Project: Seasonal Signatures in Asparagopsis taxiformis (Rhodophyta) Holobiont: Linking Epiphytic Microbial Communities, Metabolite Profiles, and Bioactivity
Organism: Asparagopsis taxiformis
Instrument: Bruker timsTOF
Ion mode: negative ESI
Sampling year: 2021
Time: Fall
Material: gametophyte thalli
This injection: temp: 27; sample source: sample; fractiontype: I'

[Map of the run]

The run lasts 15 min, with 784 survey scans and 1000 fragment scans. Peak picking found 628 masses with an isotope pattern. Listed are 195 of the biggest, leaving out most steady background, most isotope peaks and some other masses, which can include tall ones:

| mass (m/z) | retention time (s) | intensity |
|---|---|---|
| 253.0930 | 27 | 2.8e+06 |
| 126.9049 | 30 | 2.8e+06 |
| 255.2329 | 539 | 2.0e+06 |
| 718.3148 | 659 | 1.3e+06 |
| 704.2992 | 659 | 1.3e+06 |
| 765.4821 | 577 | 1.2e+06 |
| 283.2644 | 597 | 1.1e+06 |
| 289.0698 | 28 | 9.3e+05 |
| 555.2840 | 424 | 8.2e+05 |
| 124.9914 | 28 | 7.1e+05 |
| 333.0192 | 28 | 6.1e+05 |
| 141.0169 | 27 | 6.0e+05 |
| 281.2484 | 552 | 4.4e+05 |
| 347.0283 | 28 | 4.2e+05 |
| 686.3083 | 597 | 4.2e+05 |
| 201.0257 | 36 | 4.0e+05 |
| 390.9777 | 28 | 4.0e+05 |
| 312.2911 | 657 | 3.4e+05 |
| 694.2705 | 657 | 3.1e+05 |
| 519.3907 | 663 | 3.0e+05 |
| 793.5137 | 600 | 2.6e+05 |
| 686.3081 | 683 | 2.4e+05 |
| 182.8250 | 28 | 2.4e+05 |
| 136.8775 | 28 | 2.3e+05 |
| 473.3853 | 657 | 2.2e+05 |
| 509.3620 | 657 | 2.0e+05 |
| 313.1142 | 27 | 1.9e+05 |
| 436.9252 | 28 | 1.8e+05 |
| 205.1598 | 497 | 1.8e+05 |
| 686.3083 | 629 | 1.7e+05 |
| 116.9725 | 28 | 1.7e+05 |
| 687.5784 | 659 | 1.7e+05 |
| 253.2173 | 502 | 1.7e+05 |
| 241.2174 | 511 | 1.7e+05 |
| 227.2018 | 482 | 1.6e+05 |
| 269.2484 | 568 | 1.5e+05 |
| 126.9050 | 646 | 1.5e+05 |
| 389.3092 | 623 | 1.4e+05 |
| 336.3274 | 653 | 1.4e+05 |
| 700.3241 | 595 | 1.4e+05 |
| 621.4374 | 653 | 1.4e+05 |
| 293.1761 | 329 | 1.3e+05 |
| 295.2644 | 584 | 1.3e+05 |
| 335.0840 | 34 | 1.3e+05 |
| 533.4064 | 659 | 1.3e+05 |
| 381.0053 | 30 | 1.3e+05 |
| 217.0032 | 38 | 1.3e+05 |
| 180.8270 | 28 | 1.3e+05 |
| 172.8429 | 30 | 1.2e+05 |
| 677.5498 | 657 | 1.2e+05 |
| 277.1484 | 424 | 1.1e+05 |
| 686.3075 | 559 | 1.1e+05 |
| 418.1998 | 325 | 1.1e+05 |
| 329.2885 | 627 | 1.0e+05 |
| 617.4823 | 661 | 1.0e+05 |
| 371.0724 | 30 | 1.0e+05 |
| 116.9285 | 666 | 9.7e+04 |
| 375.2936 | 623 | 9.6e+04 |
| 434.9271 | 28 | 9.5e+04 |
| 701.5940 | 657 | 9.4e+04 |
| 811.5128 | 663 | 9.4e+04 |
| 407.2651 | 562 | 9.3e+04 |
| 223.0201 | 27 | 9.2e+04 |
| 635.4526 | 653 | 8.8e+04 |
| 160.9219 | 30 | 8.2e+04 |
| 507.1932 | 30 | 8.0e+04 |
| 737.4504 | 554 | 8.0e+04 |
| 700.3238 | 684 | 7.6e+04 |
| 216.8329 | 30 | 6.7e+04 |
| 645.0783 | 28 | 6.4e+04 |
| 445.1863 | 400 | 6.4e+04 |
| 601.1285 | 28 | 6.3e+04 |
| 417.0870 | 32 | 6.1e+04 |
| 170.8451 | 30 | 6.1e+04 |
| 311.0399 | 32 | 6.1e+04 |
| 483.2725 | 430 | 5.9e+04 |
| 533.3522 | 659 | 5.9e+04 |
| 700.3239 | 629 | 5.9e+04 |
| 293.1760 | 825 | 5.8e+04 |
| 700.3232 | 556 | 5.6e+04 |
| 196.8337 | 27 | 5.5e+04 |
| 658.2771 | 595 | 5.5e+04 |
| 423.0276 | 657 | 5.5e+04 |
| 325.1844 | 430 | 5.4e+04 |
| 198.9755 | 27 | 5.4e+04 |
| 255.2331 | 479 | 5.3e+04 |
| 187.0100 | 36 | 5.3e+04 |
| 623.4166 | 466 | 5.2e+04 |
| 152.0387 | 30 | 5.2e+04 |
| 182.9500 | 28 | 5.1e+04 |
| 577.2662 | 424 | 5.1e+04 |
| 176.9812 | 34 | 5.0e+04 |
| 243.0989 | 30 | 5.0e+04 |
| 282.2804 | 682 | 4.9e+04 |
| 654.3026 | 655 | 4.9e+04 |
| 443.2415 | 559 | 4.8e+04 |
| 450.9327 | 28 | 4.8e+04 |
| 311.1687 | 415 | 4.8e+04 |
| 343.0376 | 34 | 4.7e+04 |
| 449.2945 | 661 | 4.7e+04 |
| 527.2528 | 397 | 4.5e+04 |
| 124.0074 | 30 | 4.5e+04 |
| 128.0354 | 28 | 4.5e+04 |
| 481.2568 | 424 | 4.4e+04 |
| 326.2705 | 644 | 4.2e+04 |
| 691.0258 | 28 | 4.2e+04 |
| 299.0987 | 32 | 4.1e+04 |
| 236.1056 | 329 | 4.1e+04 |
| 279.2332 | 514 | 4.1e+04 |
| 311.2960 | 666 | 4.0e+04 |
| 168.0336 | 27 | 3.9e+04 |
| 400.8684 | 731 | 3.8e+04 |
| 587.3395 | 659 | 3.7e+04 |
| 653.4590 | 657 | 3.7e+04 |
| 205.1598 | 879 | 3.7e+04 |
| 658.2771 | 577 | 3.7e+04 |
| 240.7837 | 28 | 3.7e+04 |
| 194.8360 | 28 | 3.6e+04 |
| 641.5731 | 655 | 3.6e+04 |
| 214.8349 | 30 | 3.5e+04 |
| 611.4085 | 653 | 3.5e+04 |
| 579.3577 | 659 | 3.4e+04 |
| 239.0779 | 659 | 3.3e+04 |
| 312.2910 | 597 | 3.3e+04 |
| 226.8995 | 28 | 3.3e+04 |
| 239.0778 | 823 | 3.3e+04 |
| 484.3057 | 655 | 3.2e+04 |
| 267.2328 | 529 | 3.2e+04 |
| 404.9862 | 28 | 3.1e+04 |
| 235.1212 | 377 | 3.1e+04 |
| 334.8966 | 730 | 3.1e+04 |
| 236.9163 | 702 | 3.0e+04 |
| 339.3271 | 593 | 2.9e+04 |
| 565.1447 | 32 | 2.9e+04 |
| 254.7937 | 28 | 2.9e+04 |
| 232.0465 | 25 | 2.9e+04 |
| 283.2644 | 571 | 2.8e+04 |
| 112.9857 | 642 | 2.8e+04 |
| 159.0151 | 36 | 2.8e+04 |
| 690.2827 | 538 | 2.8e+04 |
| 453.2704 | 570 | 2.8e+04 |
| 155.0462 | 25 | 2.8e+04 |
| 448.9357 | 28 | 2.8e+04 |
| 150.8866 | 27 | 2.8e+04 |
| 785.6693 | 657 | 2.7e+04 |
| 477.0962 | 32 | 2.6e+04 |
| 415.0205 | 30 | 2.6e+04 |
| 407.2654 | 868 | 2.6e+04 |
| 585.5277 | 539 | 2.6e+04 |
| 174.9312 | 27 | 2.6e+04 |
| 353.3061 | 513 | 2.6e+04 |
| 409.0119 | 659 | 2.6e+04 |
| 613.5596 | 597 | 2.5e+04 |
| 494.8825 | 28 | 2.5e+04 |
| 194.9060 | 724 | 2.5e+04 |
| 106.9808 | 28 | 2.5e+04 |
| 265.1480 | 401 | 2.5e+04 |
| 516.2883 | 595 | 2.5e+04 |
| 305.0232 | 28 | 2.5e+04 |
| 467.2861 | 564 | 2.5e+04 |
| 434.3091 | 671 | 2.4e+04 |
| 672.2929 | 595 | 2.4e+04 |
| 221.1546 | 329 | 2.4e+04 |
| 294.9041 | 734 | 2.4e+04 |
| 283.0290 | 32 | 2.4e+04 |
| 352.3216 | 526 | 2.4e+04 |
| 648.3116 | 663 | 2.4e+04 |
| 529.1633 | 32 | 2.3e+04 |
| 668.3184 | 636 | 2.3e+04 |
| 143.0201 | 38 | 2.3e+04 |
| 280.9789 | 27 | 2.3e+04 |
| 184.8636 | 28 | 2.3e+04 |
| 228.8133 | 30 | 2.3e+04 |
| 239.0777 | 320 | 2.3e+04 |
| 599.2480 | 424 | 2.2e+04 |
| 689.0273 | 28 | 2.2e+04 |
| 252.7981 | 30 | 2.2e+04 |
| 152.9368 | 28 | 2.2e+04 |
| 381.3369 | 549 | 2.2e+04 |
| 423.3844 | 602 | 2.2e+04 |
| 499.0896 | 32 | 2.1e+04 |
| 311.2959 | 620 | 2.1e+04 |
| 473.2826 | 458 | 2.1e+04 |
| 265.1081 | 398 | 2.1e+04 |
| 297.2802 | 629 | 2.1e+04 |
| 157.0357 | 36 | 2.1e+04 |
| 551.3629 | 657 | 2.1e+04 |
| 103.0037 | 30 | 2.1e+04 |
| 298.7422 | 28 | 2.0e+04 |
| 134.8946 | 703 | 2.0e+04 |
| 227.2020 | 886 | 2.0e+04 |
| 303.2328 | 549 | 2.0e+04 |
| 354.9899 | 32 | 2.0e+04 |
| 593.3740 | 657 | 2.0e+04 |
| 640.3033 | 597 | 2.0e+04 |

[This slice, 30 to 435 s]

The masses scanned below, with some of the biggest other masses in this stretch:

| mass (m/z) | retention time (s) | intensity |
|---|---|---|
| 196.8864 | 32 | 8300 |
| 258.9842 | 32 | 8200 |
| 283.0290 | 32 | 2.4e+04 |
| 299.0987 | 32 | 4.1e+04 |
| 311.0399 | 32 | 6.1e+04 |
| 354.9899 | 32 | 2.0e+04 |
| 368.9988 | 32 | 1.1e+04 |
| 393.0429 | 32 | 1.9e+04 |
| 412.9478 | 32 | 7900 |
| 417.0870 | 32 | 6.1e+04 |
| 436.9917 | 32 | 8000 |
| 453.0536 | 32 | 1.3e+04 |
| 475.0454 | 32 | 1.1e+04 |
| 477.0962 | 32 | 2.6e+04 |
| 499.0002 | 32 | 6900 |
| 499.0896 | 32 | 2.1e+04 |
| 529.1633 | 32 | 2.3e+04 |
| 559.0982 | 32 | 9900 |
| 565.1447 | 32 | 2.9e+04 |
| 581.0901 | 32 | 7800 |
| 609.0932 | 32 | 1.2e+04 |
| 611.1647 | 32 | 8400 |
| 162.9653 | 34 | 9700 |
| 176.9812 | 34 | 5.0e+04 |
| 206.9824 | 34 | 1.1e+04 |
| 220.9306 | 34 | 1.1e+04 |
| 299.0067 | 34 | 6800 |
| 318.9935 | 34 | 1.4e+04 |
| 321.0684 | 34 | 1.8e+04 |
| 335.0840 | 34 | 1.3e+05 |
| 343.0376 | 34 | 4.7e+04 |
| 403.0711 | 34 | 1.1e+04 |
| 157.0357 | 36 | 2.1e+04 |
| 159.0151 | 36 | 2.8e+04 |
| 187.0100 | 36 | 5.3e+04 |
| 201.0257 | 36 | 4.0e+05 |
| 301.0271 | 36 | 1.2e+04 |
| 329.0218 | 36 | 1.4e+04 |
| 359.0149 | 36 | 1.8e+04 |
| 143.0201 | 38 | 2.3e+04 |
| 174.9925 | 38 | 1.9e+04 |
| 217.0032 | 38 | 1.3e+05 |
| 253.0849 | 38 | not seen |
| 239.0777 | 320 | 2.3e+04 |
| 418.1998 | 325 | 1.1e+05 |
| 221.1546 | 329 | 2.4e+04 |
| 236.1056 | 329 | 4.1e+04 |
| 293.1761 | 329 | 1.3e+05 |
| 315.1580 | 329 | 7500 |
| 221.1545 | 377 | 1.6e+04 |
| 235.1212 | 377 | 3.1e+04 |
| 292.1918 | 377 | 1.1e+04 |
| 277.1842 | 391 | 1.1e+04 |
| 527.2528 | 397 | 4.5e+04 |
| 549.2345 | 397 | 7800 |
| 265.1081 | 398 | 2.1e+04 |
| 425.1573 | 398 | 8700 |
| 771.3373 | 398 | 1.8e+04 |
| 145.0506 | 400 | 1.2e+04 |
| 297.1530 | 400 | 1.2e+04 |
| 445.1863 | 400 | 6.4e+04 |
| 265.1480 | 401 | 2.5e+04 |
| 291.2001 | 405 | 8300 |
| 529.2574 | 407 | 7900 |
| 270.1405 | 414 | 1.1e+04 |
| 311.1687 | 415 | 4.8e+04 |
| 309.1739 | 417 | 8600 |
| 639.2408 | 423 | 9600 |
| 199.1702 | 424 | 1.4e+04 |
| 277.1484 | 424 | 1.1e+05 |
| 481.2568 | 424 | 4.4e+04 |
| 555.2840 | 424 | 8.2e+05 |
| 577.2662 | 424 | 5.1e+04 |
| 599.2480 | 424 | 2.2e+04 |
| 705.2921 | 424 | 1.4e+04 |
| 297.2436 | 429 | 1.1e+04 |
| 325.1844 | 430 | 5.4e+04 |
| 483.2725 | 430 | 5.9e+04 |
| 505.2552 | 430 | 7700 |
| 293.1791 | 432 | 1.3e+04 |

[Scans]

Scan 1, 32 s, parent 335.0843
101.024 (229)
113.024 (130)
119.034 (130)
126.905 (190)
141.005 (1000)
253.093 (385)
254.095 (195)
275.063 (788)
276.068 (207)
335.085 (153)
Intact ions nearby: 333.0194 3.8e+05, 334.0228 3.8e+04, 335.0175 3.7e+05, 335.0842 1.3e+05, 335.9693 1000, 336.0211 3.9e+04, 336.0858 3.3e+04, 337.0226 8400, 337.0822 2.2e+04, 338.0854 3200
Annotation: Precursor loses C2H4O2 to 275.063. No confident formula. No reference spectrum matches. The spectrum may be mixed.

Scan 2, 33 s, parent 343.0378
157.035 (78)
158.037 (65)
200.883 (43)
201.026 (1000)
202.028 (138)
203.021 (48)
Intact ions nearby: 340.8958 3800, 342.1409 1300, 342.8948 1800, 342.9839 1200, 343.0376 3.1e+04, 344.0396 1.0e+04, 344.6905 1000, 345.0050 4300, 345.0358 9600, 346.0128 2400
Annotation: No confident formula. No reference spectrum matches.

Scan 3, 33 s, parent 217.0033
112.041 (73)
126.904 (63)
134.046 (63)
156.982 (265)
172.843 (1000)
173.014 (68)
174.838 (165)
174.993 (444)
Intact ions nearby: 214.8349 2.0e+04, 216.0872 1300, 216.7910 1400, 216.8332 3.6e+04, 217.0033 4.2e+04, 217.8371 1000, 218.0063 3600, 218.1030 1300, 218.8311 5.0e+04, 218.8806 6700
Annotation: Reads as inorganic or metal-containing ion. Estimated probability 0.80.

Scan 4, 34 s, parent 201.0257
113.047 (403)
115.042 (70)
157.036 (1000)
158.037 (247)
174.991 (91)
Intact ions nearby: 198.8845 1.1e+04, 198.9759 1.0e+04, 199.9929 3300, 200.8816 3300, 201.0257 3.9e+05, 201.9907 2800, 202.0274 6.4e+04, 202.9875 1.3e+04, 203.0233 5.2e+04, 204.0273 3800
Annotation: Precursor loses CO2 to 157.036. Ion formula probably C5H5N4O5-. A better scan would help confirm this. Estimated probability 0.74.

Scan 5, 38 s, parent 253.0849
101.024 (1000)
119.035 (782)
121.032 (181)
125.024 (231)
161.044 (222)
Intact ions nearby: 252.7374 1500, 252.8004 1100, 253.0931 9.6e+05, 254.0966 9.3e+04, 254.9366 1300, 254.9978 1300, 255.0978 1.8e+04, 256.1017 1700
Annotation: Candidate ion formulas, none certain: C9H18O6P-, score 0.70. Top candidate: [M-H]- of C9H19O6P. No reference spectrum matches.

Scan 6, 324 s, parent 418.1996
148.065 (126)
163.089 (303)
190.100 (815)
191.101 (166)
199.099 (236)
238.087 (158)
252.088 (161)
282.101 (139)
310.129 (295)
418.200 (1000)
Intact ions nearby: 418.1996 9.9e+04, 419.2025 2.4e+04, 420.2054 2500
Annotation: C22H24N7O2-; most likely C22H25N7O2 as [M-H]-. No structure assigned. Estimated probability 0.74.

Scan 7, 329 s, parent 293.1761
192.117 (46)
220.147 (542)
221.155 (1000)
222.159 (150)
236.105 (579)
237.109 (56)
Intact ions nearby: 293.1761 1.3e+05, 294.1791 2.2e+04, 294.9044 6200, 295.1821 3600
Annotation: [M-H]- of C17H26O4; a weak lead is CC(C)(C)C1=CC(O)(CCC(=O)O)C=C(C(C)(C)C)C1=O or something close to it. Estimated probability 0.51.
Ranked candidates for C17H26O4 [M-H]-: CC(C)(C)C1=CC(O)(CCC(=O)O)C=C(C(C)(C)C)C1=O (0.44); 2-(3,5-ditert-butyl-4-hydroxyphenoxy)propanoic acid, CC(Oc1cc(C(C)(C)C)c(O)c(C(C)(C)C)c1)C(=O)O (0.10); not listed (0.46)

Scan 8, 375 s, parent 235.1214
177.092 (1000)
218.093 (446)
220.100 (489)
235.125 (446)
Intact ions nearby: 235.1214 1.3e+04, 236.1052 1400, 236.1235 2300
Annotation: Ion formula probably C11H15N4O2-. A better scan would help confirm this.

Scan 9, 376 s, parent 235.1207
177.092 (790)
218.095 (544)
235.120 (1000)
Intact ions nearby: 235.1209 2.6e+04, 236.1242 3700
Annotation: Precursor loses NH3 to 218.095. Ion formula probably C11H15N4O2-. A better scan would help confirm this.

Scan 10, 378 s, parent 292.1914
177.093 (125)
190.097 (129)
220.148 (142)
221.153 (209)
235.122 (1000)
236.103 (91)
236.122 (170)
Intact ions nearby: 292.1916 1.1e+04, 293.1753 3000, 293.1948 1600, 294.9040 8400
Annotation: Candidate ion formulas, none certain: C17H26NO3-, score 0.38. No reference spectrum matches.

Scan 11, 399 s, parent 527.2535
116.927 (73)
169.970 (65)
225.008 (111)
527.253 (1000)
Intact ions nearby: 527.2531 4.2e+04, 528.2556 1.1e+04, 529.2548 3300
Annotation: Tentatively the lipid SQMG 14:0 (C23H44O11S, [M-H]-). Estimated probability 0.56.

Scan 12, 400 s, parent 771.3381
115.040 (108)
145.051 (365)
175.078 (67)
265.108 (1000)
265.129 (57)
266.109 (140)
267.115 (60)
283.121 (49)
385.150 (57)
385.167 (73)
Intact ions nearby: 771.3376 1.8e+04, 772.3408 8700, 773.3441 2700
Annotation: No confident formula. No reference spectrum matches.

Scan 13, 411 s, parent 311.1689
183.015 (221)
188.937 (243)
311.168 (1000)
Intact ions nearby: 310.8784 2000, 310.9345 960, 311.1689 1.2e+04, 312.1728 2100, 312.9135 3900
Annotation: Composition C17H27O3S-; not identified further. A better scan would help confirm this.

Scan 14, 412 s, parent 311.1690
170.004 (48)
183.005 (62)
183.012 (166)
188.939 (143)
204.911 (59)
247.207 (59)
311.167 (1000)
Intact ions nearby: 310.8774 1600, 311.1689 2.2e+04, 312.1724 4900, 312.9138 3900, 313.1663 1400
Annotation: Fragment formulas: 247.207 C17H27O-, 183.012 C8H7O3S-. [M-H]- of C17H28O3S; a weak lead is 4-undecylbenzenesulfonic acid, CCCCCCCCCCCc1ccc(S(=O)(=O)O)cc1 or something close to it. Estimated probability 0.53. Likely class: Benzene and substituted derivatives.

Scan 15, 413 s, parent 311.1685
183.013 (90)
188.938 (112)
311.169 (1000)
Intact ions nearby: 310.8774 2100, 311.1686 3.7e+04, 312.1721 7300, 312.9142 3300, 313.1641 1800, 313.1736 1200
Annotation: C17H27O3S-; most likely C17H28O3S as [M-H]-. No structure assigned.

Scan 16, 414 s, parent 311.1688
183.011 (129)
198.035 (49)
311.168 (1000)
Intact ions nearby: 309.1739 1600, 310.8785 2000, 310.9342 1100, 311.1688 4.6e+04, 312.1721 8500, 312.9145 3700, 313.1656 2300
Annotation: Composition C17H27O3S-; not identified further. A better scan would help confirm this.

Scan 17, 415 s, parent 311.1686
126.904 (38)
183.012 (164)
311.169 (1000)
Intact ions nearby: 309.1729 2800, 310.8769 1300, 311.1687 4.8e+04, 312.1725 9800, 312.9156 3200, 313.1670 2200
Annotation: C17H27O3S-; most likely C17H28O3S as [M-H]-. No structure assigned. Estimated probability 0.96. Likely class: Benzene and substituted derivatives.
Ranked candidates for C17H28O3S [M-H]-: C11-LAS, CCCCCCC(CCCC)c1ccc(S(=O)(=O)O)cc1 (0.22); not listed (0.78)

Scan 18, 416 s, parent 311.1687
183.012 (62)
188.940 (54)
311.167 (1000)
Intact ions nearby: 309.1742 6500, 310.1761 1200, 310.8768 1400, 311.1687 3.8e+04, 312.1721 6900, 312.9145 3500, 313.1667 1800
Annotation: C17H27O3S-; most likely C17H28O3S as [M-H]-. No structure assigned. Estimated probability 0.85. Likely class: Benzene and substituted derivatives.
Ranked candidates for C17H28O3S [M-H]-: 4-undecan-3-ylbenzenesulfonic acid, CCCCCCCCC(CC)c1ccc(S(=O)(=O)O)cc1 (0.14); 4-undecylbenzenesulfonic acid, CCCCCCCCCCCc1ccc(S(=O)(=O)O)cc1 (0.11); C11-LAS, CCCCCCC(CCCC)c1ccc(S(=O)(=O)O)cc1 (0.06); 4-undecan-6-ylbenzenesulfonic acid, CCCCCC(CCCCC)c1ccc(S(=O)(=O)O)cc1 (0.04); 4-undecan-4-ylbenzenesulfonic acid, CCCCCCCC(CCC)c1ccc(S(=O)(=O)O)cc1 (in silico) (0.03); not listed (0.62)

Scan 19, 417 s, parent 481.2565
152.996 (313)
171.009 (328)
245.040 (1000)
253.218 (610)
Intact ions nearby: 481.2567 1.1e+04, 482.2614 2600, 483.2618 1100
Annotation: Composition C22H42O9P-; not identified further. Estimated probability 1.00. Likely class: Glycerophospholipids.

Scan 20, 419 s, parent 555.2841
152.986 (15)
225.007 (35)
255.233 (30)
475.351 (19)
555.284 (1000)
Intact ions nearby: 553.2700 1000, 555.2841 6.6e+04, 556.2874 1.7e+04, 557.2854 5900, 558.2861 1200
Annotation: Tentatively the lipid SQMG 16:0 (C25H48O11S, [M-H]-). Estimated probability 0.51.

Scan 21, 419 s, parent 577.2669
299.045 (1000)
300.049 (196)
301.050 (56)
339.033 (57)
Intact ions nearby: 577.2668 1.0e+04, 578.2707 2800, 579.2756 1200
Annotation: Appears at about the same time as scan 20, and the two masses fit one molecule, C25H48O11S, as [M-H]- there and [M+Na-2H]- here. Tentatively the lipid SQMG 16:0 (C25H48O11S, [M+Na-2H]-). This ion alone may not settle the call. Estimated probability 0.67.

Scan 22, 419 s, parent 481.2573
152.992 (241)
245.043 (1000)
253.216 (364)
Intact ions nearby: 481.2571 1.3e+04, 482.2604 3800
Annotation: Tentatively the lipid LPG 16:1 (C22H43O9P, [M-H]-). Estimated probability 0.51.

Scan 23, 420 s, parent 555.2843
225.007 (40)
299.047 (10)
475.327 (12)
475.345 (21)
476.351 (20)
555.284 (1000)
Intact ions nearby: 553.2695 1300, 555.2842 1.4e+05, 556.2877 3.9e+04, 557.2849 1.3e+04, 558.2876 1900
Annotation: Precursor loses SO3 to 475.327. C25H47O11S-; most likely C25H48O11S as [M-H]-. No structure assigned.

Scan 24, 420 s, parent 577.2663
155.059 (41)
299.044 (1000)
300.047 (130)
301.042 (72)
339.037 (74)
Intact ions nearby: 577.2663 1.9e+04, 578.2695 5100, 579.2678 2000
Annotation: Comes out with scan 20, and the two masses fit one molecule, C25H48O11S, as [M-H]- there and [M+Na-2H]- here. Tentatively the lipid SQMG 16:0 (C25H48O11S, [M+Na-2H]-). This ion alone may not settle the call. Estimated probability 0.67.

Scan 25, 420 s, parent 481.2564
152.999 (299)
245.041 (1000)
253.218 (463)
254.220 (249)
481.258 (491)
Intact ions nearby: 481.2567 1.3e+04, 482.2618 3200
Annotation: Composition C22H42O9P-; not identified further.

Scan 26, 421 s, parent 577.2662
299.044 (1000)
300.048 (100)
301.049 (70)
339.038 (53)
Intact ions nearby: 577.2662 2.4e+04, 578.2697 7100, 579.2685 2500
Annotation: Appears at about the same time as scan 20, and the two masses fit one molecule, C25H48O11S, as [M-H]- there and [M+Na-2H]- here. Tentatively the lipid SQMG 16:0 (C25H48O11S, [M+Na-2H]-). This ion alone may not settle the call. Estimated probability 0.67.

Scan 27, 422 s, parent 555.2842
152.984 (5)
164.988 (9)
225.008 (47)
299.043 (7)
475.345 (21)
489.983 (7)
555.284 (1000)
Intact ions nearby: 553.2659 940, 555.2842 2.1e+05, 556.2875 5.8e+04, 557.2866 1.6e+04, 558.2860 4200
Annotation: Probably SQMG 16:0, C25H48O11S, as [M-H]-. A better scan would help confirm this. Estimated probability 0.77.

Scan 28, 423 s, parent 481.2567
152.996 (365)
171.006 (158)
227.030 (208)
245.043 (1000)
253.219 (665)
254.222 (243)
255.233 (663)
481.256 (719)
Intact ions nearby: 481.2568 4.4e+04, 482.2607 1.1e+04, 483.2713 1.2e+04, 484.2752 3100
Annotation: Level 3: LPG 16:1 | C22H43O9P | [M-H]-.

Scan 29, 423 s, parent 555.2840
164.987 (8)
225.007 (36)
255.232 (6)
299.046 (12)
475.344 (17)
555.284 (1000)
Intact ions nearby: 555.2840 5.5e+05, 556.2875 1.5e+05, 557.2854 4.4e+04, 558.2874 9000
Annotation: Fragments: 225.007 C6H9O7S-, 164.987 C4H5O5S-. Tentatively the lipid SQMG 16:0 (C25H48O11S, [M-H]-). Estimated probability 0.51.

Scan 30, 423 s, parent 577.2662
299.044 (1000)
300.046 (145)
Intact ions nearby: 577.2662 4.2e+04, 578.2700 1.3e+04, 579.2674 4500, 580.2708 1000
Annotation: Elutes with scan 27, and the two masses fit one molecule, C25H48O11S, as [M-H]- there and [M+Na-2H]- here. Tentatively the lipid SQMG 16:0 (C25H48O11S, [M+Na-2H]-). This ion alone may not settle the call. Estimated probability 0.67.

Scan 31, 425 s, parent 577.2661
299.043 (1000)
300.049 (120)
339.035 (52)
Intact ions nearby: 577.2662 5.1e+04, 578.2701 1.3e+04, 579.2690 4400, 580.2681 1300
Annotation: Comes out with scan 27, and together they fit one molecule, C25H48O11S, as [M-H]- there and [M+Na-2H]- here. Tentatively the lipid SQMG 16:0 (C25H48O11S, [M+Na-2H]-). This ion alone may not settle the call. Estimated probability 0.67.

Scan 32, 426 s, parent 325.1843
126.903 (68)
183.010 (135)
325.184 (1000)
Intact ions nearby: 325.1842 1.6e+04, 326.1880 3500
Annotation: Composition C18H29O3S-; not identified further. A better scan would help confirm this.

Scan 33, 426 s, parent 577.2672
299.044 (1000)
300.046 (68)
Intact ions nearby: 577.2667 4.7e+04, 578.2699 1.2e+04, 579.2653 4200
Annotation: Elutes with scan 27, and the two masses fit one molecule, C25H48O11S, as [M-H]- there and [M+Na-2H]- here. Tentatively the lipid SQMG 16:0 (C25H48O11S, [M+Na-2H]-). This ion alone may not settle the call. Estimated probability 0.67.

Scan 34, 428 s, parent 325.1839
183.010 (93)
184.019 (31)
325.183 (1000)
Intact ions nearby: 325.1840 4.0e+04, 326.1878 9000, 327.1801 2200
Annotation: Composition C18H29O3S-; not identified further. A better scan would help confirm this.

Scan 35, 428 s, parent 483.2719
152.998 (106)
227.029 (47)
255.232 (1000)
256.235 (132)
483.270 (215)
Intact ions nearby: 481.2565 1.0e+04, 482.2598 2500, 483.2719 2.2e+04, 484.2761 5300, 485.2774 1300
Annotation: Tentatively the lipid LPG 16:0 (C22H45O9P, [M-H]-). Estimated probability 0.65.

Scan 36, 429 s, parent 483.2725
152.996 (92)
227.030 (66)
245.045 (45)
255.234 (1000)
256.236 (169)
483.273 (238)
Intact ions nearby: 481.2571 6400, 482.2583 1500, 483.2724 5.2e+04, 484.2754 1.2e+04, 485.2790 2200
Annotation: lysophosphatidylglycerol; LPG 16:0; C22H45O9P; [M-H]-.

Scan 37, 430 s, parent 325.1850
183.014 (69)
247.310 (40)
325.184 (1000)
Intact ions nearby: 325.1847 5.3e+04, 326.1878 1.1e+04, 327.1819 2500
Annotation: Composition C18H29O3S-; not identified further. A better scan would help confirm this.

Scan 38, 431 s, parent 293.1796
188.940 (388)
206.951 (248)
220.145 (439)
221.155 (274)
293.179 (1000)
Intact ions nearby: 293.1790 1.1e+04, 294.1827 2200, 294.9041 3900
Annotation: Composition C14H29O4S-; not identified further. A better scan would help confirm this.

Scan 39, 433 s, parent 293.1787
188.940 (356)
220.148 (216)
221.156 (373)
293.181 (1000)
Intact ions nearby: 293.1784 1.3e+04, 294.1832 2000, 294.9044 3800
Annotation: Composition C14H29O4S-; not identified further. A better scan would help confirm this.

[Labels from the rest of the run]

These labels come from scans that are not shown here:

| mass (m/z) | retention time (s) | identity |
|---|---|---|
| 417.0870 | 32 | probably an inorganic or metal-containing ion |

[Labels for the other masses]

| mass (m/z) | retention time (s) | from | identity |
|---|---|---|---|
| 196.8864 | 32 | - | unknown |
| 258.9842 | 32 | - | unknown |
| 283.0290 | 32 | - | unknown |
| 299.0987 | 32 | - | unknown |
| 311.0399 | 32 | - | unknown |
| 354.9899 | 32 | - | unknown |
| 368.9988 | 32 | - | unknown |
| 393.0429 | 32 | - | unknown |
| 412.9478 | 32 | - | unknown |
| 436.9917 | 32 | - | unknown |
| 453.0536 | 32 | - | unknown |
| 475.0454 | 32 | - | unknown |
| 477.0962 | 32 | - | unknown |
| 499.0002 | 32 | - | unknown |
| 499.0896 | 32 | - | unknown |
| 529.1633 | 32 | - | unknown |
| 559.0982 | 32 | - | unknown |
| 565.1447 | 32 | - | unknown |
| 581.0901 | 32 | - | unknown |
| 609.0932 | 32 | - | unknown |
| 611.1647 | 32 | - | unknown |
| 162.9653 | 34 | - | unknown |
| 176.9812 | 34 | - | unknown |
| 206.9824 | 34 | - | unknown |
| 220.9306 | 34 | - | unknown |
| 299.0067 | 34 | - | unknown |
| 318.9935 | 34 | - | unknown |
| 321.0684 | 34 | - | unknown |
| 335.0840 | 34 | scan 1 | unknown |
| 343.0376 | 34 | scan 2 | unknown |
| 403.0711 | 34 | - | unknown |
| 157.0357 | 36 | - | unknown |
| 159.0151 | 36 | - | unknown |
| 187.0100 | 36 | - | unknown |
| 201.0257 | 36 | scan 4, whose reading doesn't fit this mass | unknown |
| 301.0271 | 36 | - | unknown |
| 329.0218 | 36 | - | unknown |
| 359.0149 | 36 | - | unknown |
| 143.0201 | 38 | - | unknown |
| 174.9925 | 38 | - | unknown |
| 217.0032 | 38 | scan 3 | probably an inorganic or metal-containing ion |
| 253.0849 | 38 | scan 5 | unknown |
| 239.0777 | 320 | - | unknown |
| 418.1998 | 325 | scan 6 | probably C22H25N7O2 [M-H]- |
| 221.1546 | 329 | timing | probably an in-source fragment of the molecule that gives 293.1761 (tentatively CC(C)(C)C1=CC(O)(CCC(=O)O)C=C(C(C)(C)C)C1=O or an isomer), usually a lab contaminant |
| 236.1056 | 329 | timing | probably an in-source fragment of the molecule that gives 293.1761 (tentatively CC(C)(C)C1=CC(O)(CCC(=O)O)C=C(C(C)(C)C)C1=O or an isomer), usually a lab contaminant |
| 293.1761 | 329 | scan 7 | tentatively CC(C)(C)C1=CC(O)(CCC(=O)O)C=C(C(C)(C)C)C1=O or an isomer, C17H26O4 [M-H]-, usually a lab contaminant |
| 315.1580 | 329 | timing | probably [M+Na-2H]- of the molecule that gives 293.1761 (tentatively CC(C)(C)C1=CC(O)(CCC(=O)O)C=C(C(C)(C)C)C1=O or an isomer), usually a lab contaminant |
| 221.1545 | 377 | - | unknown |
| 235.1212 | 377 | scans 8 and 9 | tentatively C11H15N4O2- |
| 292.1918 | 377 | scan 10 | unknown |
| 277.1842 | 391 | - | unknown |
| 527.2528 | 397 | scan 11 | tentatively SQMG 14:0, C23H44O11S [M-H]- |
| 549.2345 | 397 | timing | probably [M+Na-2H]- of the molecule that gives 527.2528 (tentatively SQMG 14:0) |
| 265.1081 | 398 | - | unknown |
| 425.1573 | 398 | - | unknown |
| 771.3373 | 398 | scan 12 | unknown |
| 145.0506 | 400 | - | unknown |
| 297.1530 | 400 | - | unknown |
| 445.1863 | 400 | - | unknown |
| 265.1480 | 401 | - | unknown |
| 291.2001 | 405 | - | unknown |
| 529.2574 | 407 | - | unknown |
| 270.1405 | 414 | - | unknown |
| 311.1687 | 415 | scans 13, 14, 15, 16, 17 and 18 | tentatively 4-undecylbenzenesulfonic acid or an isomer, C17H28O3S [M-H]-, usually a lab contaminant |
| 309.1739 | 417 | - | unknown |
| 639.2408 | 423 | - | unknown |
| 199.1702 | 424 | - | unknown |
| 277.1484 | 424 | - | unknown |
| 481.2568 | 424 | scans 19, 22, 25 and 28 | LPG 16:1, C22H43O9P [M-H]- |
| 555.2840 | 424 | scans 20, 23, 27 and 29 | likely SQMG 16:0, C25H48O11S [M-H]- |
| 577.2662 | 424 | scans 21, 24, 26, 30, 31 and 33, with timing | probably [M+Na-2H]- of the molecule that gives 555.2840 (likely SQMG 16:0) |
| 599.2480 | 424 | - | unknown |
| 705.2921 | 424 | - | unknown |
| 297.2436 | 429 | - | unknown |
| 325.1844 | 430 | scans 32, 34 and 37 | probably C18H29O3S- |
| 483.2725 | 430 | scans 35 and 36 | LPG 16:0, C22H45O9P [M-H]- |
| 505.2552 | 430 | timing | probably [M+Na-2H]- of the molecule that gives 483.2725 (LPG 16:0) |
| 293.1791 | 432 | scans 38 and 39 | probably C14H29O4S- |

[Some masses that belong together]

- At 329 s, 4 masses probably come from one molecule, tentatively CC(C)(C)C1=CC(O)(CCC(=O)O)C=C(C(C)(C)C)C1=O or an isomer (C17H26O4), usually a lab contaminant: 293.1761 [M-H]-, 315.1580 [M+Na-2H]-, 221.1546 fragment and 236.1056 fragment.
- At 397 s, 2 masses probably come from one molecule, tentatively SQMG 14:0 (C23H44O11S): 527.2528 [M-H]- and 549.2345 [M+Na-2H]-.
- At 424 s, 2 masses probably come from one molecule, likely SQMG 16:0 (C25H48O11S): 555.2840 [M-H]- and 577.2662 [M+Na-2H]-.
- At 430 s, 2 masses probably come from one molecule, LPG 16:0 (C22H45O9P): 483.2725 [M-H]- and 505.2552 [M+Na-2H]-.